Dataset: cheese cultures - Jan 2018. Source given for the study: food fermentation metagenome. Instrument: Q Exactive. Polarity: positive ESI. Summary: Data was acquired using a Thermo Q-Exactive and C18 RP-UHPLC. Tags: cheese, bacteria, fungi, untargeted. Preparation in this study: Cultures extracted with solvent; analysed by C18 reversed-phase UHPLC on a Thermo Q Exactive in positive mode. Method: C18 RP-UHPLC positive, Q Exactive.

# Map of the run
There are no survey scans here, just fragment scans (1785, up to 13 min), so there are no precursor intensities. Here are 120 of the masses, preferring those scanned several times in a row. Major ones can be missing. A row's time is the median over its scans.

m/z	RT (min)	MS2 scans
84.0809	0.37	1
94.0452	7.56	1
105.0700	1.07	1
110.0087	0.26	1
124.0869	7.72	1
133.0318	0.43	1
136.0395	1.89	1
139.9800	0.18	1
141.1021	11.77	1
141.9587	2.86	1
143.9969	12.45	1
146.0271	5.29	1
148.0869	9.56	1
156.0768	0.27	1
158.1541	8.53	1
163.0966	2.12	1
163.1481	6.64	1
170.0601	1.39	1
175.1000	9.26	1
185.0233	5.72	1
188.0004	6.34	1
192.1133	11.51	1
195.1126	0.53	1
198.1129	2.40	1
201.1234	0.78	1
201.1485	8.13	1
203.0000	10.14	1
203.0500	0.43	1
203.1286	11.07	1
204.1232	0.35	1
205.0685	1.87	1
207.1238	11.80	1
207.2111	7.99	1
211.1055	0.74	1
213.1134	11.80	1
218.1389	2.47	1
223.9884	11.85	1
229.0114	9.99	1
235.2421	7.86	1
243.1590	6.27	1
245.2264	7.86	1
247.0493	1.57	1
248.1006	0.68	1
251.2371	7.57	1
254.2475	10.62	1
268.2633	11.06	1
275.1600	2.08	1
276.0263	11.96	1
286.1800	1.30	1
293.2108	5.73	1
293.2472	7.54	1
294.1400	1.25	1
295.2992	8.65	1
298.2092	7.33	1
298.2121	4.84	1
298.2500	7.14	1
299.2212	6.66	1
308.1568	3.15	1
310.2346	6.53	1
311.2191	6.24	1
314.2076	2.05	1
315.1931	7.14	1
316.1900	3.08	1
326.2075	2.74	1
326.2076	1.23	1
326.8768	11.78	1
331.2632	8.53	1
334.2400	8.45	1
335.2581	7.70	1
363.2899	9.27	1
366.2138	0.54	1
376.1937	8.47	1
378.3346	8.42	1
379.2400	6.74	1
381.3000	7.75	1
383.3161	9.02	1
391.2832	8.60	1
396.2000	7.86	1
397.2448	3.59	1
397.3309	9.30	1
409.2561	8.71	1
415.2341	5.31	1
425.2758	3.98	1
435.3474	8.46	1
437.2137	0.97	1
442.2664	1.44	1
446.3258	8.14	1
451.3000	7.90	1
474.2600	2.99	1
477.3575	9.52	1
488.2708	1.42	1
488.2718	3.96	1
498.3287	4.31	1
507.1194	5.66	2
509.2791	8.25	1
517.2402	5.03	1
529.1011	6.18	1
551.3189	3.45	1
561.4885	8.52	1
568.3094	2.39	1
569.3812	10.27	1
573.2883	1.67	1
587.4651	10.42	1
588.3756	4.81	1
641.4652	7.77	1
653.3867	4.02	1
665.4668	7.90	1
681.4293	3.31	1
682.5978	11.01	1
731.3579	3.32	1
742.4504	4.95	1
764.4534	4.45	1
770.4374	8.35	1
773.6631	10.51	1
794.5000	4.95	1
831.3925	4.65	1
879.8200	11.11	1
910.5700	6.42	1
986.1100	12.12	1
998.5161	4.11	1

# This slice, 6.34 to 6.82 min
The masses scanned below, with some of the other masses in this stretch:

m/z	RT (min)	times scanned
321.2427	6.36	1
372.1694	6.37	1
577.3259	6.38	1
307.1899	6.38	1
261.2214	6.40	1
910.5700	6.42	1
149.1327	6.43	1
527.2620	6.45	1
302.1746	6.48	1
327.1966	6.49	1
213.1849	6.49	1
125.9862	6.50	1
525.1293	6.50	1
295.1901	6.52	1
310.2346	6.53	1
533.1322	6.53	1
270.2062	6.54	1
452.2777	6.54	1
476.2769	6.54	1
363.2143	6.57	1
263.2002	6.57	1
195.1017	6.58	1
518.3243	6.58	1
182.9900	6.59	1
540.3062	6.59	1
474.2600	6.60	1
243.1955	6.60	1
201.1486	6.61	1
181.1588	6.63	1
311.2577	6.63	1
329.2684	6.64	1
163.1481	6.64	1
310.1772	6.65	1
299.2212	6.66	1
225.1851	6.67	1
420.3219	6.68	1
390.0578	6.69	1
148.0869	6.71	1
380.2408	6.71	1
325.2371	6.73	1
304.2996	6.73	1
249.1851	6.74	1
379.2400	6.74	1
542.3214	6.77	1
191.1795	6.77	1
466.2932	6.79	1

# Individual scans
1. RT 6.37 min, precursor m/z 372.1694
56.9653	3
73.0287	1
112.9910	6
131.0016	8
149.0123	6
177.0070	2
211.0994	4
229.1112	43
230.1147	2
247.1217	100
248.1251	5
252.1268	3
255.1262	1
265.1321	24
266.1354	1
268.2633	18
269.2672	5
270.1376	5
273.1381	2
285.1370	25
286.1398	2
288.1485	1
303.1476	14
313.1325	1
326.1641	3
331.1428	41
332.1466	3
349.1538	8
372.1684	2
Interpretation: Unassigned.

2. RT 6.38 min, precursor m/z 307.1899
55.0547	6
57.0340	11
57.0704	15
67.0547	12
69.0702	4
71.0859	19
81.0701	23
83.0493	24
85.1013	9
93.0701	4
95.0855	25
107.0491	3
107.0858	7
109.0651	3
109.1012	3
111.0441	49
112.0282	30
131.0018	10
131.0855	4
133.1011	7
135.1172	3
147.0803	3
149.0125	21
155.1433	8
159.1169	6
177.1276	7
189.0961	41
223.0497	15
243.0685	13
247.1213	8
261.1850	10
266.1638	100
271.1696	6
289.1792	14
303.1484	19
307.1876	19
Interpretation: Ion formula C18H27O4+; adduct and structure open. A better scan would help confirm this. Some main peaks are unassigned, so the spectrum may be mixed.

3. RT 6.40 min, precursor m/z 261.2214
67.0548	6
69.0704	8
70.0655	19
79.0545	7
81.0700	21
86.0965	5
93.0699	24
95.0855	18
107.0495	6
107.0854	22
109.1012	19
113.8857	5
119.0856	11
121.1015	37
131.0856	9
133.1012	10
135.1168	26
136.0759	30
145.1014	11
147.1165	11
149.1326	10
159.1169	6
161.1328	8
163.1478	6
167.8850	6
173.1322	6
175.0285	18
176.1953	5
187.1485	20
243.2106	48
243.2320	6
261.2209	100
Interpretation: Precursor loses H2O to 243.2106. Small ions: 173.1322 C13H17+, 163.1478 C12H19+, 161.1328 C12H17+, 159.1169 C12H15+, 149.1326 C11H17+, 147.1165 C11H15+, 145.1014 C11H13+, 135.1168 C10H15+, 133.1012 C10H13+, 131.0856 C10H11+, 121.1015 C9H13+, 119.0856 C9H11+, 109.1012 C8H13+, 107.0854 C8H11+, 107.0495 C7H7O+, 95.0855 C7H11+, 93.0699 C7H9+, 81.0700 C6H9+, 79.0545 C6H7+, 69.0704 C5H9+, 67.0548 C5H7+.

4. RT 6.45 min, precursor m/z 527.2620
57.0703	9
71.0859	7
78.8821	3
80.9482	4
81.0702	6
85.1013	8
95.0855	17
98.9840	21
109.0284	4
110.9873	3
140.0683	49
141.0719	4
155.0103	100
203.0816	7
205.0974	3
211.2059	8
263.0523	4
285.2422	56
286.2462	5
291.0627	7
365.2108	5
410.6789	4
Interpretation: Small ions: 95.0855 C7H11+, 85.1013 C6H13+, 81.0702 C6H9+, 71.0859 C5H11+, 57.0703 C4H9+.

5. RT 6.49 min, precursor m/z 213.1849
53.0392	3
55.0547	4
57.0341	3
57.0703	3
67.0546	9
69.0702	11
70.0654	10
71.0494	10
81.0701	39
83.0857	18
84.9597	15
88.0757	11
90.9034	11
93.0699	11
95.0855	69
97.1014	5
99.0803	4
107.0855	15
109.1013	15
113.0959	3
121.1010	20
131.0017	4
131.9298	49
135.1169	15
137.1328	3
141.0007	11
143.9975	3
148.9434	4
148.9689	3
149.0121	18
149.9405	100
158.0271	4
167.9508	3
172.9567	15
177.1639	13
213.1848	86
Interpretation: Precursor loses 2 H2O to 177.1639. Small ions: 109.1013 C8H13+, 95.0855 C7H11+, 83.0857 C6H11+, 81.0701 C6H9+, 71.0494 C4H7O+, 69.0702 C5H9+, 67.0546 C5H7+.

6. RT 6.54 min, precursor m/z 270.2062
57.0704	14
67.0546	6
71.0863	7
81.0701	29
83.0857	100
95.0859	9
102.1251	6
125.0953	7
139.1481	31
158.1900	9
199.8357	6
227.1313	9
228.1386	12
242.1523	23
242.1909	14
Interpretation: Tentative composition C15H28NO3+. This spectrum alone may not be enough to confirm it. Confidence 0.71.
Peak formulas, by exact mass:
158.1900 C10H24N+
139.1481 C10H19+
125.0953 C8H13O+
95.0859 C7H11+
83.0857 C6H11+
81.0701 C6H9+
71.0863 C5H11+
67.0546 C5H7+
57.0704 C4H9+

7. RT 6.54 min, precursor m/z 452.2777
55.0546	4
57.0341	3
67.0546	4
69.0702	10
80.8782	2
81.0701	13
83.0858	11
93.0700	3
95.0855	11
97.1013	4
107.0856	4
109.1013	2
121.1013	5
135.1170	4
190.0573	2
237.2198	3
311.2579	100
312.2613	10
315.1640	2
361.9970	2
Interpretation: [M+H]+ of LPE 16:1, C21H42NO7P (rule-based lipid annotation). The chain is known only by its carbons and double bonds.
Peak formulas, by exact mass:
311.2579 C19H35O3+
121.1013 C9H13+
97.1013 C7H13+
95.0855 C7H11+
83.0858 C6H11+
81.0701 C6H9+
69.0702 C5H9+
67.0546 C5H7+

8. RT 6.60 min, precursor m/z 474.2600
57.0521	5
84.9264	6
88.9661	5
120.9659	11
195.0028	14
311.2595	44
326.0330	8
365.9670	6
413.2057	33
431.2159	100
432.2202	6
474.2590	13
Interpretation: Appears at about the same time as scan 7, and the two masses fit one molecule, C21H42NO7P, as [M+H]+ there and [M+Na]+ here. A weak lead: LPE 16:1, C21H42NO7P, [M+Na]+. Confidence 0.51.
Peak formulas, by exact mass:
474.2590 C21H42NNaO7P+ (precursor)
431.2159 C19H37NaO7P+ (loss of C2H5N)
413.2057 C19H35NaO6P+ (loss of C2H7NO)
311.2595 C19H35O3+
195.0028 C3H9NaO6P+

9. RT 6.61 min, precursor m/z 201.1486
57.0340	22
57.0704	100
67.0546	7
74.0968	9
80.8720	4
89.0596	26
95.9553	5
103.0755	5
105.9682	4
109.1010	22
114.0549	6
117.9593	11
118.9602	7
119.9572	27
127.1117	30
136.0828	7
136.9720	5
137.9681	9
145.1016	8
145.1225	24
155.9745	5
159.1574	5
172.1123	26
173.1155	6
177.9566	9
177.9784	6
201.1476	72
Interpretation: A weak lead: MG 8:0, C11H22O4, [M+H-H2O]+. Confidence 0.56.
Peak formulas, by exact mass:
201.1476 C11H21O3+ (precursor)
145.1225 C8H17O2+ (loss of C3H4O)
127.1117 C8H15O+ (loss of C3H6O2)
109.1010 C8H13+ (loss of C3H8O3)
103.0755 C5H11O2+ (loss of C6H10O)
67.0546 C5H7+
57.0704 C4H9+
57.0340 C3H5O+

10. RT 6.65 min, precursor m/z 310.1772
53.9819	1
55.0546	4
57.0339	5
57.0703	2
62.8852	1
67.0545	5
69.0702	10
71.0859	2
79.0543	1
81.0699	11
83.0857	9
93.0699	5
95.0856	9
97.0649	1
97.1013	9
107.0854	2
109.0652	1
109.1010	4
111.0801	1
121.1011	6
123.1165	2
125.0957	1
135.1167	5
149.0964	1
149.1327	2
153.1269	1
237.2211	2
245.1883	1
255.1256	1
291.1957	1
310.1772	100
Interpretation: Likely formula C18H25NO2 ([M+Na]+, ion C18H25NNaO2+). Another ion of the same compound would help confirm this. Confidence 0.72.
Peak formulas, by exact mass:
310.1772 C18H25NNaO2+ (precursor)
153.1269 C10H17O+
149.1327 C11H17+
149.0964 C10H13O+
135.1167 C10H15+
125.0957 C8H13O+
123.1165 C9H15+
121.1011 C9H13+
111.0801 C7H11O+
109.1010 C8H13+
109.0652 C7H9O+
107.0854 C8H11+
97.1013 C7H13+
97.0649 C6H9O+
95.0856 C7H11+
93.0699 C7H9+
83.0857 C6H11+
81.0699 C6H9+
79.0543 C6H7+
71.0859 C5H11+
69.0702 C5H9+
67.0545 C5H7+
57.0703 C4H9+
57.0339 C3H5O+
55.0546 C4H7+

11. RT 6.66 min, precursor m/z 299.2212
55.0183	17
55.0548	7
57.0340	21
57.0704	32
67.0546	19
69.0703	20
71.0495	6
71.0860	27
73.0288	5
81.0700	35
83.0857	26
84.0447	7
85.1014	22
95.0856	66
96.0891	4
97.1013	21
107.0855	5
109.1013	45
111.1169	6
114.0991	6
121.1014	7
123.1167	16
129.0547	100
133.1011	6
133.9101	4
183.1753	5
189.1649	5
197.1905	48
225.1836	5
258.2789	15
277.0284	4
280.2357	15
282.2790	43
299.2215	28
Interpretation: Ion formula C17H31O4+; adduct and structure open. A better scan would help confirm this. Confidence 0.95.
Peak formulas, by exact mass:
299.2215 C17H31O4+ (precursor)
197.1905 C13H25O+
183.1753 C12H23O+
133.1011 C10H13+
129.0547 C6H9O3+
123.1167 C9H15+
121.1014 C9H13+
111.1169 C8H15+
109.1013 C8H13+
107.0855 C8H11+
97.1013 C7H13+
95.0856 C7H11+
85.1014 C6H13+
83.0857 C6H11+
81.0700 C6H9+
73.0288 C3H5O2+
71.0860 C5H11+
71.0495 C4H7O+
69.0703 C5H9+
67.0546 C5H7+
57.0704 C4H9+
57.0340 C3H5O+
55.0548 C4H7+
55.0183 C3H3O+

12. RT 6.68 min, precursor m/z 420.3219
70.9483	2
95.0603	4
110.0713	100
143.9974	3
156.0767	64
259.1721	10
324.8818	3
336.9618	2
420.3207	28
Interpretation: A weak lead: FA 18:1 amide of histidine, C24H41N3O3, [M+H]+. Confidence 0.54.
Peak formulas, by exact mass:
420.3207 C24H42N3O3+ (precursor)
156.0767 C6H10N3O2+
110.0713 C5H8N3+

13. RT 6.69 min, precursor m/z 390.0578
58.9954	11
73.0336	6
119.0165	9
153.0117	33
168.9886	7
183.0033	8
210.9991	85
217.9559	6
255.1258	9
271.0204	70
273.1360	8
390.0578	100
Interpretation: Likely formula C17H15N3O4S2 ([M+H]+, ion C17H16N3O4S2+). Confidence 0.76.
Possible structures for C17H15N3O4S2 [M+H]+ (probability):
0.12 COC(=O)C1CSC(c2csc(C3COC(c4ccccc4O)=N3)n2)=N1 (in silico)
0.88 other
Peak formulas, by exact mass:
390.0578 C17H16N3O4S2+ (precursor)
271.0204 C10H11N2O3S2+
210.9991 C8H7N2OS2+
168.9886 C6H5N2S2+
153.0117 C6H5N2OS+
119.0165 C4H7O2S+
58.9954 C2H3S+

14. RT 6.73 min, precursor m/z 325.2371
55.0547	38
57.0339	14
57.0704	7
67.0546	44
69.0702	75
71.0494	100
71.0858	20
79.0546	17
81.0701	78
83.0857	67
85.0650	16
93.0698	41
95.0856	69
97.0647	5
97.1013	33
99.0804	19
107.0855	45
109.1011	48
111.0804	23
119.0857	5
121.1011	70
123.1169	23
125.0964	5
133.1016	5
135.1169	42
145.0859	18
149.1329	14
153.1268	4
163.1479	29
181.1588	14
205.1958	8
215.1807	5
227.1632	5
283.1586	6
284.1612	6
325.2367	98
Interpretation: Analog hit: MG 16:1 | [M+H-H2O]+ | delta +13.9793 | +O -H2. That gives C19H33O4+. Most simply CH2 oxidized to a carbonyl, position undetermined. The formula is firmer than the structure.
Peak formulas, by exact mass:
325.2367 C19H33O4+ (precursor)
181.1588 C12H21O+
163.1479 C12H19+
153.1268 C10H17O+
149.1329 C11H17+
135.1169 C10H15+
125.0964 C8H13O+
123.1169 C9H15+
121.1011 C9H13+
119.0857 C9H11+
111.0804 C7H11O+
109.1011 C8H13+
107.0855 C8H11+
99.0804 C6H11O+
97.1013 C7H13+
97.0647 C6H9O+
95.0856 C7H11+
93.0698 C7H9+
85.0650 C5H9O+
83.0857 C6H11+
81.0701 C6H9+
79.0546 C6H7+
71.0858 C5H11+
71.0494 C4H7O+
69.0702 C5H9+
67.0546 C5H7+
57.0704 C4H9+
57.0339 C3H5O+
55.0547 C4H7+

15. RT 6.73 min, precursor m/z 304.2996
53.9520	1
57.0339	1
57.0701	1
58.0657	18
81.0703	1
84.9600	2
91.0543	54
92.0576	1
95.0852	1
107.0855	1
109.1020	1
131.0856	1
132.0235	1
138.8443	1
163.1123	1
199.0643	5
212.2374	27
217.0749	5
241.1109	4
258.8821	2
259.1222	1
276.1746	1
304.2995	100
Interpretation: Benzododecinium, CCCCCCCCCCCC[N+](C)(C)Cc1ccccc1 or a close isomer (C21H38N, [M]+). Confidence 0.94. Class: Benzene and substituted derivatives.
Peak formulas, by exact mass:
304.2995 C21H38N+ (precursor)
212.2374 C14H30N+ (loss of C7H8)
91.0543 C7H7+
58.0657 C3H8N+

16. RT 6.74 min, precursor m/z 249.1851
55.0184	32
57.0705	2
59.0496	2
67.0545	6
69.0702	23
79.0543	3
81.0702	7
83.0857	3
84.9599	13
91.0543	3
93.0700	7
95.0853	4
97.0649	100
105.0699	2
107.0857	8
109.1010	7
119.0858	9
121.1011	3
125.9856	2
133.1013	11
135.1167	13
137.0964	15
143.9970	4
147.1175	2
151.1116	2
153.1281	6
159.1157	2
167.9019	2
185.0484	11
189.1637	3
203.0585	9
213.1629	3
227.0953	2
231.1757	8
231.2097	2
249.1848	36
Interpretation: Ion formula C16H25O2+; adduct and structure open. Confidence 1.00.
Peak formulas, by exact mass:
249.1848 C16H25O2+ (precursor)
153.1281 C10H17O+ (loss of C6H8O)
137.0964 C9H13O+
135.1167 C10H15+
133.1013 C10H13+
119.0858 C9H11+
109.1010 C8H13+
107.0857 C8H11+
97.0649 C6H9O+
93.0700 C7H9+
81.0702 C6H9+
69.0702 C5H9+
67.0545 C5H7+
55.0184 C3H3O+

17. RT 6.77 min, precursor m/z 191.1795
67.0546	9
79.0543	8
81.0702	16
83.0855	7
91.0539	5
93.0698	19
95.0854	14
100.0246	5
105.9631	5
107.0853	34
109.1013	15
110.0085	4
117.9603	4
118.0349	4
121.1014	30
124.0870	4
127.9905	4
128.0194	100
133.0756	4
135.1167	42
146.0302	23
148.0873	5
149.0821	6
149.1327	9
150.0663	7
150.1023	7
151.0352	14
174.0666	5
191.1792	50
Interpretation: Ion formula C14H23+; adduct and structure open. Confidence 0.98.
Peak formulas, by exact mass:
191.1792 C14H23+ (precursor)
149.1327 C11H17+ (loss of C3H6)
135.1167 C10H15+ (loss of C4H8)
121.1014 C9H13+ (loss of C5H10)
109.1013 C8H13+ (loss of C6H10)
107.0853 C8H11+ (loss of C6H12)
95.0854 C7H11+ (loss of C7H12)
93.0698 C7H9+ (loss of C7H14)
91.0539 C7H7+
83.0855 C6H11+
81.0702 C6H9+
79.0543 C6H7+
67.0546 C5H7+

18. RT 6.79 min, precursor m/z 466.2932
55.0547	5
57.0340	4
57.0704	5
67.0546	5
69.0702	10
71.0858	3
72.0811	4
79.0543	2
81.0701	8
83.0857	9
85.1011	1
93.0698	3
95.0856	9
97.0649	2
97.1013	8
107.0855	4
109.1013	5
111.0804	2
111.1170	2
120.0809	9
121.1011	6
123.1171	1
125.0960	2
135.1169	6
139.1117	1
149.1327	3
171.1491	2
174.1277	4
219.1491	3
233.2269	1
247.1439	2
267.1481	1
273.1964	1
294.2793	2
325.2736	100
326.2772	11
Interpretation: LPE 17:1, C22H44NO7P, [M+H]+; lysophosphatidylethanolamine by its class-specific fragments.
Peak formulas, by exact mass:
325.2736 C20H37O3+
135.1169 C10H15+
121.1011 C9H13+
120.0809 C8H10N+
109.1013 C8H13+
97.1013 C7H13+
95.0856 C7H11+
83.0857 C6H11+
81.0701 C6H9+
72.0811 C4H10N+
69.0702 C5H9+
67.0546 C5H7+
57.0704 C4H9+
57.0340 C3H5O+
55.0547 C4H7+

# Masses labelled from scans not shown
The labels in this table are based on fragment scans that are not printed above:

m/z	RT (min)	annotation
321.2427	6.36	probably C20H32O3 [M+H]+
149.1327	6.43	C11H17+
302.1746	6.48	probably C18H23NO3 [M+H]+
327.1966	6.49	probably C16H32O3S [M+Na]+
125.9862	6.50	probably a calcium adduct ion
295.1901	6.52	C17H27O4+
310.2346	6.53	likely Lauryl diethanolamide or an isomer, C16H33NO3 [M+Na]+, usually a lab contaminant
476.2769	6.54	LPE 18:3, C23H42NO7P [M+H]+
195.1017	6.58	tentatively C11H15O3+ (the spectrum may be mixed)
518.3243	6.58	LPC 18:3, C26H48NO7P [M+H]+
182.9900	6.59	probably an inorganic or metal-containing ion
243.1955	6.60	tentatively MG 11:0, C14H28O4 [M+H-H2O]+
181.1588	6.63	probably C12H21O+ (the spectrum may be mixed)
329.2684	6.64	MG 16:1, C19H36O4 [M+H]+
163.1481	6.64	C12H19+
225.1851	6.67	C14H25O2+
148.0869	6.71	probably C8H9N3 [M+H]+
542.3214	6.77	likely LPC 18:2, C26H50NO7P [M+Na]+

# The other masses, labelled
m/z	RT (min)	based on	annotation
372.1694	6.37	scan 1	unassigned
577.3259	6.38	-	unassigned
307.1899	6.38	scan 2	probably C18H27O4+ (the spectrum may be mixed)
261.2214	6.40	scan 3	unassigned
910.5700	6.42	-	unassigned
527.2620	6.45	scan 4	unassigned
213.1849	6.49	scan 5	unassigned
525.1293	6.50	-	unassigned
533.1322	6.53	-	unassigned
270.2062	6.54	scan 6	tentatively C15H28NO3+
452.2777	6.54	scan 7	LPE 16:1, C21H42NO7P [M+H]+
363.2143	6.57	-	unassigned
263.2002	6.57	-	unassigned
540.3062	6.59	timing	probably [M+Na]+ of the molecule that gives 518.3243 (LPC 18:3)
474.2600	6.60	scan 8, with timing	probably [M+Na]+ of the molecule that gives 452.2777 (LPE 16:1)
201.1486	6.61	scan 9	tentatively MG 8:0, C11H22O4 [M+H-H2O]+
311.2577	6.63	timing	probably [M+H-H2O]+ of the molecule that gives 329.2684 (MG 16:1)
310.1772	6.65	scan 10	probably C18H25NO2 [M+Na]+
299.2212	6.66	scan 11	probably C17H31O4+
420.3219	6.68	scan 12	tentatively FA 18:1 amide of histidine, C24H41N3O3 [M+H]+
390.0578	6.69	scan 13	probably C17H15N3O4S2 [M+H]+
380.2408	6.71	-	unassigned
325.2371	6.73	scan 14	C19H33O4+
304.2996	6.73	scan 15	Benzododecinium or an isomer, C21H38N [M]+, usually a lab contaminant
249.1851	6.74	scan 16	C16H25O2+
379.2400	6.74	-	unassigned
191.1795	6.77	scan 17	C14H23+
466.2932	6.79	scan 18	LPE 17:1, C22H44NO7P [M+H]+

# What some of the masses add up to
- At 6.54 min, 2 masses probably come from one molecule, LPE 16:1 (C21H42NO7P): 452.2777 [M+H]+ and 474.2600 [M+Na]+.
- At 6.58 min, 2 masses probably come from one molecule, LPC 18:3 (C26H48NO7P): 518.3243 [M+H]+ and 540.3062 [M+Na]+.
- At 6.64 min, 2 masses probably come from one molecule, MG 16:1 (C19H36O4): 329.2684 [M+H]+ and 311.2577 [M+H-H2O]+.